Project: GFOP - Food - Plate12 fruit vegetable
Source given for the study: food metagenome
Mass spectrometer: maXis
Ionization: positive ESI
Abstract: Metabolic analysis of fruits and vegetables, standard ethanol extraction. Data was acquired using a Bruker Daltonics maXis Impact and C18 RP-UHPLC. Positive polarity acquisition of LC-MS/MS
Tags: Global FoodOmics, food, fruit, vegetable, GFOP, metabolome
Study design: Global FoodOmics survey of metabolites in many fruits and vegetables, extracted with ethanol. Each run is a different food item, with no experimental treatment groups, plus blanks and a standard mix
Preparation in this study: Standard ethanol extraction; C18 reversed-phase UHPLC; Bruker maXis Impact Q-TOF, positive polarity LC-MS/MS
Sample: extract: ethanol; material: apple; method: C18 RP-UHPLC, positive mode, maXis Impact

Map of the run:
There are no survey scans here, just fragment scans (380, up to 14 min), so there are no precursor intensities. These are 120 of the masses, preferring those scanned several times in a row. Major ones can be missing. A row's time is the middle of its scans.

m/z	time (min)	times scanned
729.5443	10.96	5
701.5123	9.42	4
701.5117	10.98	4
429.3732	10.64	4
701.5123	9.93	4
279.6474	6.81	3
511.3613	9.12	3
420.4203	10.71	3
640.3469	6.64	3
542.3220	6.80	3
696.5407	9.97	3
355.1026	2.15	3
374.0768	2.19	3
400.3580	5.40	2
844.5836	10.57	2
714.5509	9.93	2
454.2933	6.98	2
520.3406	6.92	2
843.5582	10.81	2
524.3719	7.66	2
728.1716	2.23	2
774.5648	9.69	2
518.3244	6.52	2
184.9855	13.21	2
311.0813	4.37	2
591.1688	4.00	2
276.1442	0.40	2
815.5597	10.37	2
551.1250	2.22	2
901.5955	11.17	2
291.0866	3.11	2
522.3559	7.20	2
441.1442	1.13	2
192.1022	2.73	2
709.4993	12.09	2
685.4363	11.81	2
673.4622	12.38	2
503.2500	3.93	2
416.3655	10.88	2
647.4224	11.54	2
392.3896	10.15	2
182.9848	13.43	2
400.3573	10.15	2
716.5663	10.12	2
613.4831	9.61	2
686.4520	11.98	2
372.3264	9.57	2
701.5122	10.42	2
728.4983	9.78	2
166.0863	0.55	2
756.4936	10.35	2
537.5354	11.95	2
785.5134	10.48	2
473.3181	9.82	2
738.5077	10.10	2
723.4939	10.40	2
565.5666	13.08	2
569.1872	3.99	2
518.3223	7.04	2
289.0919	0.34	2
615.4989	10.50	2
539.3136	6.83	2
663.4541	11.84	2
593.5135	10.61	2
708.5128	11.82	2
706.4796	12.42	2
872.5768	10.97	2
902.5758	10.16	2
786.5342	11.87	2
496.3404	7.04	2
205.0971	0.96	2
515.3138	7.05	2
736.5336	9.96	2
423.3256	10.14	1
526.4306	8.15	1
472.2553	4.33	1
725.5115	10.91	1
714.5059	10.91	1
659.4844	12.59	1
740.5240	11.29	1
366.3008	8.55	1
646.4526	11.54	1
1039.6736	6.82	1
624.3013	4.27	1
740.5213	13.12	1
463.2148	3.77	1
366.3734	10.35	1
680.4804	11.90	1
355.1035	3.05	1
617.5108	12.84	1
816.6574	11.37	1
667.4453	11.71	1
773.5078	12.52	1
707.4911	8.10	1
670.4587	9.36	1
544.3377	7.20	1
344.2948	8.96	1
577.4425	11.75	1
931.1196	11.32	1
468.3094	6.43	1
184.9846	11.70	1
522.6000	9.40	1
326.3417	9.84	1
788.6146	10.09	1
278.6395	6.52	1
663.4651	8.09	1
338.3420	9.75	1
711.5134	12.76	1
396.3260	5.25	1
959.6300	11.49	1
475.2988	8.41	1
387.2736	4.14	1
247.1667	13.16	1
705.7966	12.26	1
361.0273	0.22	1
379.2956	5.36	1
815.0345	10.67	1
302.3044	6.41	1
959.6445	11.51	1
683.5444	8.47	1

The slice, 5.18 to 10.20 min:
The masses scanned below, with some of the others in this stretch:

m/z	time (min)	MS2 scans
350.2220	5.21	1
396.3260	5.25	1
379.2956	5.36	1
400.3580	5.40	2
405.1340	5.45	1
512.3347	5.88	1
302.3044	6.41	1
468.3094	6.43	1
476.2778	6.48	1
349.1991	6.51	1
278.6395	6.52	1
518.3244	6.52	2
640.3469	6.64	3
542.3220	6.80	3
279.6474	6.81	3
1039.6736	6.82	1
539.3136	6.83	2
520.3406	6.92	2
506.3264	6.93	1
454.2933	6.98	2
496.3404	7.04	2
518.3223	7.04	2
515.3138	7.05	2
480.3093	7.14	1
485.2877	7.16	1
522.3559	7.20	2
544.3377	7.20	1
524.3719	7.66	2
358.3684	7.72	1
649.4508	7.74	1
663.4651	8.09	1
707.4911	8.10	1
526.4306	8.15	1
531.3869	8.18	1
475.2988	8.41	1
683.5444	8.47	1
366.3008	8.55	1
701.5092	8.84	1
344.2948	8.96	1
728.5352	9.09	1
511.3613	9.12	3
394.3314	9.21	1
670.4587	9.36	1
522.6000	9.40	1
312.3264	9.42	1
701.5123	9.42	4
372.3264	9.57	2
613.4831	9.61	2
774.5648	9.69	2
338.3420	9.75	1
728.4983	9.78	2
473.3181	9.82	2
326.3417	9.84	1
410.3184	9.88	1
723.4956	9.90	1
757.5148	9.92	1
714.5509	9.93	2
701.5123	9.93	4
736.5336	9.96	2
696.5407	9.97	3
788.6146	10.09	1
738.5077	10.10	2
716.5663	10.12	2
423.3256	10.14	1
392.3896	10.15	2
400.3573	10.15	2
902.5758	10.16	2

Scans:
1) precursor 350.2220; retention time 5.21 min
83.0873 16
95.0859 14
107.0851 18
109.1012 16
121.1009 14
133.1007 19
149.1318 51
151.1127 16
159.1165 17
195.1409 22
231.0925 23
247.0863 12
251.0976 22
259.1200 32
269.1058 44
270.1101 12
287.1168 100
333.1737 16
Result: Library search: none. No formula scored well. By mass alone: 159.1165 C12H15+, 149.1318 C11H17+, 133.1007 C10H13+, 121.1009 C9H13+, 109.1012 C8H13+, 107.0851 C8H11+, 95.0859 C7H11+.

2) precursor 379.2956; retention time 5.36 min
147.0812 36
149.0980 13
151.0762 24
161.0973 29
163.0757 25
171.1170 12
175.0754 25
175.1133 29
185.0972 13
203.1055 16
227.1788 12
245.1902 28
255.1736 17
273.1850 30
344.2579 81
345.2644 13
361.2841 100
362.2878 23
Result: Likely formula C22H38N2O3 ([M+H]+, ion C22H39N2O3+). Confidence 0.77.
Annotated peaks: 147.0812 = C10H11O+; 151.0762 = C9H11O2+; 163.0757 = C10H11O2+; 171.1170 = C13H15+; 175.0754 = C11H11O2+; 245.1902 = C17H25O+ (loss of C5H14N2O2); 344.2579 = C22H34NO2+ (loss of H2O + NH3); 345.2644 = C22H35NO2+•; 361.2841 = C22H37N2O2+ (loss of H2O)

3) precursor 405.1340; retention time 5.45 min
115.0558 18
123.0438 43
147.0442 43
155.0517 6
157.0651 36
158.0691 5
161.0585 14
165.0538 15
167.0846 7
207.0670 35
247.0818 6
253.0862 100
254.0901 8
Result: Ion formula probably C24H21O6+. Confidence 0.68.
Annotated peaks: 123.0438 = C7H7O2+; 147.0442 = C9H7O2+; 157.0651 = C11H9O+; 165.0538 = C9H9O3+; 167.0846 = C13H11+; 253.0862 = C16H13O3+ (loss of C8H8O3)

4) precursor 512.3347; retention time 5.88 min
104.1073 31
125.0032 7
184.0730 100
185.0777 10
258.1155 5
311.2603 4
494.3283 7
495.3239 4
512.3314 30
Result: A weak lead: LPC 16:0;O, C24H50NO8P, [M+H]+. Confidence 0.96.
Annotated peaks: 104.1073 = C5H14NO+; 184.0730 = C5H15NO4P+; 512.3314 = C24H51NO8P+ precursor

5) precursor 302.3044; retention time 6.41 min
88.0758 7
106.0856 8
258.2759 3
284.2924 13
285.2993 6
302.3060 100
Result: Ion formula probably C18H40NO2+.

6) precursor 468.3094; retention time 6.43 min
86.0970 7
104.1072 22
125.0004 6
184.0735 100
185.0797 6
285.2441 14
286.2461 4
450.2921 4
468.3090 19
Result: lysophosphatidylcholine; LPC 14:0; C22H46NO7P; [M+H]+.
Annotated peaks: 86.0970 = C5H12N+; 104.1072 = C5H14NO+; 125.0004 = C2H6O4P+; 184.0735 = C5H15NO4P+; 285.2441 = C20H31N+•; 468.3090 = C22H47NO7P+ precursor

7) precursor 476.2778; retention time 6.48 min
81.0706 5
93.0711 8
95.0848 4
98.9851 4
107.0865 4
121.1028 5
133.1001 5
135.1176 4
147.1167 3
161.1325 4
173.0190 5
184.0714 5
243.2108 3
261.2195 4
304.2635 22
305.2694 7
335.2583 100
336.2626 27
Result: [M+H]+ of LPE 18:3, C23H42NO7P (rule-based lipid annotation).
Annotated peaks: 81.0706 = C6H9+; 133.1001 = C10H13+; 161.1325 = C12H17+; 304.2635 = C20H34NO+ (loss of C3H9O6P); 335.2583 = C21H35O3+ (loss of C2H8NO4P)

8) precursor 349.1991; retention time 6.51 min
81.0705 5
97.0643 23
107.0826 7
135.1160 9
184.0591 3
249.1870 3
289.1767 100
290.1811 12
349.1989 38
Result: Ion formula probably C18H30NaO5+. Confidence 0.86.
Annotated peaks: 81.0705 = C6H9+; 97.0643 = C6H9O+; 135.1160 = C10H15+; 289.1767 = C16H26NaO3+ (loss of C2H4O2); 349.1989 = C18H30NaO5+ precursor

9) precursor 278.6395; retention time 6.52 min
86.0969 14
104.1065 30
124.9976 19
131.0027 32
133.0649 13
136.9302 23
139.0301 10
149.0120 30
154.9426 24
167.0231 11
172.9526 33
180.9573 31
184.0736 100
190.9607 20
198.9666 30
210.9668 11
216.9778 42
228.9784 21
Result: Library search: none. No formula scored well.

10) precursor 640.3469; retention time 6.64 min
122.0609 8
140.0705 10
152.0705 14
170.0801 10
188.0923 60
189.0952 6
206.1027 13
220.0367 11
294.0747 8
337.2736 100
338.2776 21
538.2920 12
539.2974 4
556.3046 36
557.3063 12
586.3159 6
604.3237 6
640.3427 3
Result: Likely formula C29H54NO12P ([M+H]+, ion C29H55NO12P+). Confidence 0.98. Likely class: Glycerophospholipids.
Annotated peaks: 122.0609 = C7H8NO+; 140.0705 = C7H10NO2+; 152.0705 = C8H10NO2+; 188.0923 = C8H14NO4+; 206.1027 = C8H16NO5+; 220.0367 = C7H11NO5P+; 337.2736 = C21H37O3+; 538.2920 = C28H45NO7P+; 556.3046 = C28H47NO8P+; 586.3159 = C29H49NO9P+ (loss of 3 H2O); 604.3237 = C29H51NO10P+ (loss of 2 H2O); 640.3427 = C29H55NO12P+ precursor
Candidates for C29H54NO12P [M+H]+, with the chance of each: CCCCCC=CCC=CCCCCCCCC(=O)OCC(O)COP(=O)(O)OCCNCC1(O)OCC(O)C(O)C1O, p=44%; CCCCCC=CCC=CCCCCCCCC(=O)OC(CO)COP(=O)(O)OCCNCC1(O)OCC(O)C(O)C1O, p=27%; Hexosyl LPE 18:2, CCCCCC=CCC=CCCCCCCCC(=O)OC(CO)COP(=O)(O)OCCNC1OC(CO)C(O)C(O)C1O, p=6%; not listed, p=23%

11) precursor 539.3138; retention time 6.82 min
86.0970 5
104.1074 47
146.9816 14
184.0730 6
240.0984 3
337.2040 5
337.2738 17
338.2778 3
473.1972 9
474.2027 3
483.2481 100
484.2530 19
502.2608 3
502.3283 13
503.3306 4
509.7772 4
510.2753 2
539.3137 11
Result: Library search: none. No formula scored well. By mass alone: 104.1074 C5H14NO+, 86.0970 C5H12N+.

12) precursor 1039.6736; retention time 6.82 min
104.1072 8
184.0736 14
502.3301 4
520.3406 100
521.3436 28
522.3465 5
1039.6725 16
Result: Ion formula probably C52H101N2O14P2+. Much of the strong signal is not assigned to this ion.

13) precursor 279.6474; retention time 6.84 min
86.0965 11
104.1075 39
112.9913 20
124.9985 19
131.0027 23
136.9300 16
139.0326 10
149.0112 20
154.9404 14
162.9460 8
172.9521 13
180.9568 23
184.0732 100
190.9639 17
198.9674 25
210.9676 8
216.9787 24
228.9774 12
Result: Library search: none. No formula scored well.

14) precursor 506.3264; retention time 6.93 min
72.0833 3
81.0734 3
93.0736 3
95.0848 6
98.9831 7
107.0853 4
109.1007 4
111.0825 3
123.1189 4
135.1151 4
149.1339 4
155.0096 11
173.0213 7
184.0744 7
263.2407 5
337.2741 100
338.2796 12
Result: The ion is C25H49NO7P+. Confidence 1.00. Likely class: Glycerophospholipids.
Annotated peaks: 95.0848 = C7H11+; 155.0096 = C3H8O5P+; 173.0213 = C3H10O6P+; 337.2741 = C21H37O3+ (loss of C4H12NO4P)

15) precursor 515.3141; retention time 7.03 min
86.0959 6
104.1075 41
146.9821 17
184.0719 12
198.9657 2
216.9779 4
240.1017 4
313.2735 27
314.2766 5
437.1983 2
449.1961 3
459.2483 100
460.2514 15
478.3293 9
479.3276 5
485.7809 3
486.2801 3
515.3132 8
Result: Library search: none. No formula scored well. By mass alone: 104.1075 C5H14NO+, 86.0959 C5H12N+.

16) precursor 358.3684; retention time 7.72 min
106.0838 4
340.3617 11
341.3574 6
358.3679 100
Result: The ion is C22H48NO2+.

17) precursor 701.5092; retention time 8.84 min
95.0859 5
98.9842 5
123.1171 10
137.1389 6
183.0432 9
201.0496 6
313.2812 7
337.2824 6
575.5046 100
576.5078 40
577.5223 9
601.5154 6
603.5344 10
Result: [M+H]+ of C39H73O8P; a weak lead is 1-palmitoyl-2-linoleoyl-glycero-3-phosphoethanol, CCCCCC=CCC=CCCCCCCCC(=O)OC(COC(=O)CCCCCCCCCCCCCCC)COP(=O)(O)OCC or something close to it. Confidence 0.51. Likely class: Glycerophospholipids.
Annotated peaks: 95.0859 = C7H11+; 98.9842 = H4O4P+; 123.1171 = C9H15+; 183.0432 = C12H7O2+; 575.5046 = C37H67O4+ (loss of C2H7O4P); 603.5344 = C39H71O4+ (loss of H3PO4)

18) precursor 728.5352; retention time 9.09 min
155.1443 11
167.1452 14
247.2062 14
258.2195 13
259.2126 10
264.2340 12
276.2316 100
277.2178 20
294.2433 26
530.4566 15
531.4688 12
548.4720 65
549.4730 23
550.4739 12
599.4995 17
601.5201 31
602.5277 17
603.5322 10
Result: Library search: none. No formula scored well. Mass differences fit C6H12O6 to 548.4720.

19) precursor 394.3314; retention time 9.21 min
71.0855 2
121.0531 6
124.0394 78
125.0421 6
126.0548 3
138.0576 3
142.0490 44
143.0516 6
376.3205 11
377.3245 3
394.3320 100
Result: Ion formula probably C24H44NO3+. Confidence 0.53.
Annotated peaks: 124.0394 = C6H6NO2+; 126.0548 = C6H8NO2+; 142.0490 = C6H8NO3+; 376.3205 = C24H42NO2+ (loss of H2O); 394.3320 = C24H44NO3+ precursor

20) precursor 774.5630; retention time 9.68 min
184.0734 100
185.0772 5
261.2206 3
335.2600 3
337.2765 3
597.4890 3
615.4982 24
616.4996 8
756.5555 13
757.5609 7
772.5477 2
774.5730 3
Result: A weak lead: PC 34:2;O, C42H80NO9P, [M+H]+. Confidence 0.80.
Annotated peaks: 184.0734 = C5H15NO4P+; 615.4982 = C39H67O5+; 756.5555 = C42H79NO8P+ (loss of H2O); 774.5730 = C42H81NO9P+ precursor

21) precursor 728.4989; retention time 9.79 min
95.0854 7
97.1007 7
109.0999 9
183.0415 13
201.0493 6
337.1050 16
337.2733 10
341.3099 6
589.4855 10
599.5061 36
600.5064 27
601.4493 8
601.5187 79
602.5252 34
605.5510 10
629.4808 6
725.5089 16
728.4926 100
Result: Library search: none. No formula scored well. By mass alone: 97.1007 C7H13+, 95.0854 C7H11+.

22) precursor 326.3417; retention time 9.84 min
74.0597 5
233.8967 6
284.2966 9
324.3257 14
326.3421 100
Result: Likely formula C21H43NO ([M+H]+, ion C21H44NO+).

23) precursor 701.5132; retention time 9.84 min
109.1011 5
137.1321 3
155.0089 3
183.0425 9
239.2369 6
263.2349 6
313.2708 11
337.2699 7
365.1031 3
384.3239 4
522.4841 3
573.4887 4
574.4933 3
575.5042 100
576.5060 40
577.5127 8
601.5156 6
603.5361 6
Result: [M+H]+ of C39H73O8P; a weak lead is 1-palmitoyl-2-linoleoyl-glycero-3-phosphoethanol, CCCCCC=CCC=CCCCCCCCC(=O)OC(COC(=O)CCCCCCCCCCCCCCC)COP(=O)(O)OCC or something close to it. Confidence 0.52. Likely class: Glycerophospholipids.
Annotated peaks: 109.1011 = C8H13+; 183.0425 = C5H12O5P+; 239.2369 = C16H31O+; 573.4887 = C37H65O4+; 575.5042 = C37H67O4+ (loss of C2H7O4P); 601.5156 = C39H69O4+; 603.5361 = C39H71O4+ (loss of H3PO4)

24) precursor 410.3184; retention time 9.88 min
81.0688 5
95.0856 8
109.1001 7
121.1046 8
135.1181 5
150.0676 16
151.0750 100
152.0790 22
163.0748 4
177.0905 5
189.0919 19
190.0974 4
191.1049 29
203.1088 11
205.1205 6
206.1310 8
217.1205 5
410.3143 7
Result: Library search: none. Tentative formulas, best first: C24H45NO2P+, score 0.15. By mass alone: 95.0856 C7H11+.

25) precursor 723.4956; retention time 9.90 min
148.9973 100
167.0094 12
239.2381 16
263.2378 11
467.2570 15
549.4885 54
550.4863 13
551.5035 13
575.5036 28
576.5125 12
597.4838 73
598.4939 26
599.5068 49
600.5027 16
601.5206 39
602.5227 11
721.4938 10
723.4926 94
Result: Comes out with scan 23, and the two masses fit one molecule, C39H73O8P, as [M+H]+ there and [M+Na]+ here. From this scan alone: Likely formula C41H71O8P ([M+H]+, ion C41H72O8P+). This scan alone may not settle the call. Confidence 0.85.
Annotated peaks: 167.0094 = C4H8O5P+; 239.2381 = C16H31O+; 263.2378 = C18H31O+; 467.2570 = C25H40O6P+; 549.4885 = C35H65O4+ (loss of C6H7O4P); 551.5035 = C35H67O4+ (loss of C6H5O4P); 575.5036 = C37H67O4+ (loss of C4H5O4P); 576.5125 = C37H68O4+•; 598.4939 = C39H66O4+•; 601.5206 = C39H69O4+ (loss of C2H3O4P); 723.4926 = C41H72O8P+ precursor

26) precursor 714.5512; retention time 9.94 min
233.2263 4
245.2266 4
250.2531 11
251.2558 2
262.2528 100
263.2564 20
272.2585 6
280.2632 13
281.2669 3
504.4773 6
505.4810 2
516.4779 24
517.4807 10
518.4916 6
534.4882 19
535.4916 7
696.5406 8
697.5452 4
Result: A weak lead: HexCer 34:2;O3, C40H75NO9, [M+H]+. Confidence 0.53.
Annotated peaks: 233.2263 = C17H29+; 245.2266 = C18H29+; 250.2531 = C17H32N+; 262.2528 = C18H32N+; 272.2585 = C16H34NO2+; 280.2632 = C18H34NO+; 504.4773 = C33H62NO2+; 516.4779 = C34H62NO2+ (loss of C6H14O7); 518.4916 = C34H64NO2+ (loss of C6H12O7); 534.4882 = C34H64NO3+ (loss of C6H12O6); 696.5406 = C40H74NO8+ (loss of H2O)

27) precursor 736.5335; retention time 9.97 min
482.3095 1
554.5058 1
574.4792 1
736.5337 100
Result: Elutes with scan 26, and together they fit one molecule, C40H75NO9, as [M+H]+ there and [M+Na]+ here. The ion is then C40H75NNaO9+.
Annotated peaks: 574.4792 = C34H65NNaO4+ (loss of C6H10O5); 736.5337 = C40H75NNaO9+ precursor

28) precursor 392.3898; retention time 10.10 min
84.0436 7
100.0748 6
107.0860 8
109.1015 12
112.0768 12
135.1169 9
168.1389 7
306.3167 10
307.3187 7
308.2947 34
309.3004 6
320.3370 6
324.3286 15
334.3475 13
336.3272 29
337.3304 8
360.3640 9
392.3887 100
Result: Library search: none. No formula scored well. Mass differences fit CH4O to 360.3640, C4H8 to 336.3272. By mass alone: 168.1389 C10H18NO+, 135.1169 C10H15+, 109.1015 C8H13+, 107.0860 C8H11+, 84.0436 C4H6NO+.

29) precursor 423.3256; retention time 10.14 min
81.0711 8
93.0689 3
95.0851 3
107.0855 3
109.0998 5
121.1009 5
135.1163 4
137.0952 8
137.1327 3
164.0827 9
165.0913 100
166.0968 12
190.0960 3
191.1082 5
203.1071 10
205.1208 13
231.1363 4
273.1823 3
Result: Ion formula probably C29H43O2+. Confidence 0.69. Likely class: Prenol lipids.
Annotated peaks: 121.1009 = C9H13+; 137.0952 = C9H13O+; 165.0913 = C10H13O2+; 203.1071 = C13H15O2+
Candidates, with the chance of each: Vatiquinone, CC(C)=CCCC(C)=CCCC(C)=CCCC(C)(O)CCC1=C(C)C(=O)C(C)=C(C)C1=O as [M+H-H2O]+, p=7%; CC(C=CC1C(C)CCCC1(C)C)=CC=CC1(C)CCc2c(C)c(O)c(C)c(C)c2O1 as [M+H]+, p=6%; CC(C)=CCCC(C)=CCCC(C)=CC=CC1(C)CCc2c(C)c(O)c(C)c(C)c2O1 as [M+H]+ (in silico), p=4%; not listed, p=83%

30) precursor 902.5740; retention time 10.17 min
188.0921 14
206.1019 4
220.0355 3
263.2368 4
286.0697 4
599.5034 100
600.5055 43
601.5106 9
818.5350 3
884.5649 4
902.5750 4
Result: Likely formula C47H84NO13P ([M+H]+, ion C47H85NO13P+). Confidence 0.98. Likely class: Glycerophospholipids.
Annotated peaks: 188.0921 = C8H14NO4+; 206.1019 = C8H16NO5+; 263.2368 = C18H31O+; 599.5034 = C39H67O4+; 902.5750 = C47H85NO13P+ precursor
Candidates for C47H84NO13P [M+H]+, with the chance of each: CCCCCC=CCC=CCCCCCCCC(=O)OCC(COP(=O)(O)OCCNCC1(O)OCC(O)C(O)C1O)OC(=O)CCCCCCCC=CCC=CCCCCC (in silico), p=22%; not listed, p=78%

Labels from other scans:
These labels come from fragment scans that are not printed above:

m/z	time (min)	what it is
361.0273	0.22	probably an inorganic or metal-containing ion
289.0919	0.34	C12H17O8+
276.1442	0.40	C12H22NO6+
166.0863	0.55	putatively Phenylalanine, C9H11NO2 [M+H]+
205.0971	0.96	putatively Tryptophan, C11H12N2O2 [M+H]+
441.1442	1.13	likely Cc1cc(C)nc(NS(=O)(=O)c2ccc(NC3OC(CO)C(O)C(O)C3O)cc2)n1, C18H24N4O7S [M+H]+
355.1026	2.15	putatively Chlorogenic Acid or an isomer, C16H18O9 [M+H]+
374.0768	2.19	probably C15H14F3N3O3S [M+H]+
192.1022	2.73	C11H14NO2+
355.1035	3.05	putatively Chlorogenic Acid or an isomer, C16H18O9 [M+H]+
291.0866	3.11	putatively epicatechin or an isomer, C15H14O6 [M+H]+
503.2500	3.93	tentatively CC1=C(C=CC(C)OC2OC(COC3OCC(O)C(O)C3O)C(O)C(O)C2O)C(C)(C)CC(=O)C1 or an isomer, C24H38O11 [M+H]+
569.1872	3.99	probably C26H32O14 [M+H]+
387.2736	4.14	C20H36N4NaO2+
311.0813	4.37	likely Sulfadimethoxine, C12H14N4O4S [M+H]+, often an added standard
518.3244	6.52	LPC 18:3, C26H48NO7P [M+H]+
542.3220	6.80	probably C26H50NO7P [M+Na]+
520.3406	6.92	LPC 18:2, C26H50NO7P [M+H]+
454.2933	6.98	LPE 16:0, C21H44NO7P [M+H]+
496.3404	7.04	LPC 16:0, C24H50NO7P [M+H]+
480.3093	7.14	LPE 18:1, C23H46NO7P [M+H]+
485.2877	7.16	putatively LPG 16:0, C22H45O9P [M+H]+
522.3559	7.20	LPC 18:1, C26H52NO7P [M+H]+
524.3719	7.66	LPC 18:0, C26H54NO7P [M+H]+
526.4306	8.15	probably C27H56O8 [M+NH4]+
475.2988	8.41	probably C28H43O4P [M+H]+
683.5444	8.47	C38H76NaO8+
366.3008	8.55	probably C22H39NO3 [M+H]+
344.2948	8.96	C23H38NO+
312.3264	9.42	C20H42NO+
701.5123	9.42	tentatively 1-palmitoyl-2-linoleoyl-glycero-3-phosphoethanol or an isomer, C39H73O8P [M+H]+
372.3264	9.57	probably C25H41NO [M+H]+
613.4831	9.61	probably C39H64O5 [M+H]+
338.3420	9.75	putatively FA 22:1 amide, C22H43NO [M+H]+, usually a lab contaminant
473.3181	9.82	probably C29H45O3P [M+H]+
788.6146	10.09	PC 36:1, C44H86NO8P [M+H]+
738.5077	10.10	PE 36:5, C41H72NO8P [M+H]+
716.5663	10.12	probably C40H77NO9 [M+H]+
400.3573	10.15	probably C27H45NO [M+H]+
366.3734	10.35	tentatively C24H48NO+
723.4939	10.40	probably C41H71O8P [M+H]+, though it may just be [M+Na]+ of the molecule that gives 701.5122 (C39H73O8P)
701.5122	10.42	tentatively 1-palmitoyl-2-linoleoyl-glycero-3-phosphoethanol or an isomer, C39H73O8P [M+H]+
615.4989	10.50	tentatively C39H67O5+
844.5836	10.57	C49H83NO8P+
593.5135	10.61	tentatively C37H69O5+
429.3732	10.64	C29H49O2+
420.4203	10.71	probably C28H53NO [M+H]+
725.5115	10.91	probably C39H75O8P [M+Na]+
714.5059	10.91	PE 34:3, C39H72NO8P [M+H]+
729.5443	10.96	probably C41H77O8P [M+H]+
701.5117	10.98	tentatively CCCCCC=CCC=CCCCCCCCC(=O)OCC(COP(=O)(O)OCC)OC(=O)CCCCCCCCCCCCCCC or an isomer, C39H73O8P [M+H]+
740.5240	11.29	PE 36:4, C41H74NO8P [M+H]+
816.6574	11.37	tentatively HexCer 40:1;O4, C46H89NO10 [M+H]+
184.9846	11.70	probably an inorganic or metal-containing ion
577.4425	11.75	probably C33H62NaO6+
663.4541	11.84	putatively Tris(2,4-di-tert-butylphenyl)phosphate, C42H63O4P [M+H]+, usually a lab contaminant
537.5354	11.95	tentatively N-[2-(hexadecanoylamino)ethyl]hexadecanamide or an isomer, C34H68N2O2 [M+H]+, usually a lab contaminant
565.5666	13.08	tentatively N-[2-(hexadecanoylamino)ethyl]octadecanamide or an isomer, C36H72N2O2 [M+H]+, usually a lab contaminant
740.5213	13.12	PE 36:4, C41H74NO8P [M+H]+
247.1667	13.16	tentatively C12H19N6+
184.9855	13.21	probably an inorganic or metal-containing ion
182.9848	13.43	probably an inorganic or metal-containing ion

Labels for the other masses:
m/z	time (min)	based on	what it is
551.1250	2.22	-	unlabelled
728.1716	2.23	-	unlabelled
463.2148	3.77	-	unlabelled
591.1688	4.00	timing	probably [M+Na]+ of the molecule that gives 569.1872 (C26H32O14)
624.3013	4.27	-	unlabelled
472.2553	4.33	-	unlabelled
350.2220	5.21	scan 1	unlabelled
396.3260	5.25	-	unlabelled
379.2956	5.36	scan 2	probably C22H38N2O3 [M+H]+
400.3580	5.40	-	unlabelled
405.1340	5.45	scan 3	tentatively C24H21O6+
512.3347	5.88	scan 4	tentatively LPC 16:0;O, C24H50NO8P [M+H]+
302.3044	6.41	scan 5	tentatively C18H40NO2+
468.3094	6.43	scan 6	LPC 14:0, C22H46NO7P [M+H]+
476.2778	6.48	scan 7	LPE 18:3, C23H42NO7P [M+H]+
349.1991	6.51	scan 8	tentatively C18H30NaO5+
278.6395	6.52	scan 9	unlabelled
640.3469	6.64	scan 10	probably C29H54NO12P [M+H]+
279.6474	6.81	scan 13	unlabelled
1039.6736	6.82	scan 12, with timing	probably [2M+H]+ of the molecule that gives 542.3220 (C26H50NO7P)
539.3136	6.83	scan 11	unlabelled
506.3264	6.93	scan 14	C25H49NO7P+
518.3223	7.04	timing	probably [M+Na]+ of the molecule that gives 496.3404 (LPC 16:0)
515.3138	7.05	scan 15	unlabelled
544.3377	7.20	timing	probably [M+Na]+ of the molecule that gives 522.3559 (LPC 18:1)
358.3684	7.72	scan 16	probably C22H48NO2+
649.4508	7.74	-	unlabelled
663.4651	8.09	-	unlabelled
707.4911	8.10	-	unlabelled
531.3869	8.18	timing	probably [M+Na]+ of the molecule that gives 526.4306 (C27H56O8)
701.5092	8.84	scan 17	tentatively 1-palmitoyl-2-linoleoyl-glycero-3-phosphoethanol or an isomer, C39H73O8P [M+H]+
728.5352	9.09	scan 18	unlabelled
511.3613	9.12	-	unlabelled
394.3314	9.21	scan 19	tentatively C24H44NO3+
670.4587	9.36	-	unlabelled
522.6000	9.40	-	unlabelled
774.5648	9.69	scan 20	tentatively PC 34:2;O, C42H80NO9P [M+H]+
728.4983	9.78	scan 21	unlabelled
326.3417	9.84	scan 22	probably C21H43NO [M+H]+
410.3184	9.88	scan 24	unlabelled
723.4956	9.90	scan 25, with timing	probably C41H71O8P [M+H]+, though it may just be [M+Na]+ of the molecule that gives 701.5123 (C39H73O8P)
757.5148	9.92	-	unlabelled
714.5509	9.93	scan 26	tentatively HexCer 34:2;O3, C40H75NO9 [M+H]+
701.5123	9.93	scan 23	tentatively 1-palmitoyl-2-linoleoyl-glycero-3-phosphoethanol or an isomer, C39H73O8P [M+H]+
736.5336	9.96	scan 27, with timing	probably [M+Na]+ of the molecule that gives 714.5509 (tentatively HexCer 34:2;O3)
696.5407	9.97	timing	probably [M+H-H2O]+ of the molecule that gives 714.5509 (tentatively HexCer 34:2;O3)
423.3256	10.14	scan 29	tentatively C29H43O2+
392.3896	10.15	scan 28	unlabelled
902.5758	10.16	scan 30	probably C47H84NO13P [M+H]+
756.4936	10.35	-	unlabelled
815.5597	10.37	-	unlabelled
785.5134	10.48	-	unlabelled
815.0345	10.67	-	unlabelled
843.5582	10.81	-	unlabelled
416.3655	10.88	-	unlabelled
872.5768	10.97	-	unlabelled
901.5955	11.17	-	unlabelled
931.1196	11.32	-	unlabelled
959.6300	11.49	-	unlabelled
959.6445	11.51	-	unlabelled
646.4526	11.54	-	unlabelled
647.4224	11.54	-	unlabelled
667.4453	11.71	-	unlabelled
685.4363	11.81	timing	probably [M+Na]+ of the molecule that gives 663.4541 (putatively Tris(2,4-di-tert-butylphenyl)phosphate), usually a lab contaminant
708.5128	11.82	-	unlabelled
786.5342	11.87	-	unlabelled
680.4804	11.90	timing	probably [M+NH4]+ of the molecule that gives 663.4541 (putatively Tris(2,4-di-tert-butylphenyl)phosphate), usually a lab contaminant
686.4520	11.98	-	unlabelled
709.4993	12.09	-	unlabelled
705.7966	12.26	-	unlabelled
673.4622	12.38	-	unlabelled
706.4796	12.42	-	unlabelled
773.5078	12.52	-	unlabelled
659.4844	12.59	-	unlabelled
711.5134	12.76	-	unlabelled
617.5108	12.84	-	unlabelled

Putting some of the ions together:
- At 3.99 min, 2 masses probably come from one molecule, C26H32O14: 569.1872 [M+H]+ and 591.1688 [M+Na]+.
- At 6.80 min, 2 masses probably come from one molecule, C26H50NO7P: 542.3220 [M+Na]+ and 1039.6736 [2M+H]+.
- At 7.04 min, 2 masses probably come from one molecule, LPC 16:0 (C24H50NO7P): 496.3404 [M+H]+ and 518.3223 [M+Na]+.
- At 7.20 min, 2 masses probably come from one molecule, LPC 18:1 (C26H52NO7P): 522.3559 [M+H]+ and 544.3377 [M+Na]+.
- At 8.15 min, 2 masses probably come from one molecule, C27H56O8: 526.4306 [M+NH4]+ and 531.3869 [M+Na]+.
- At 9.93 min, 3 masses probably come from one molecule, tentatively HexCer 34:2;O3 (C40H75NO9): 714.5509 [M+H]+, 736.5336 [M+Na]+ and 696.5407 [M+H-H2O]+.
- At 11.84 min, 3 masses probably come from one molecule, putatively Tris(2,4-di-tert-butylphenyl)phosphate (C42H63O4P), usually a lab contaminant: 663.4541 [M+H]+, 685.4363 [M+Na]+ and 680.4804 [M+NH4]+.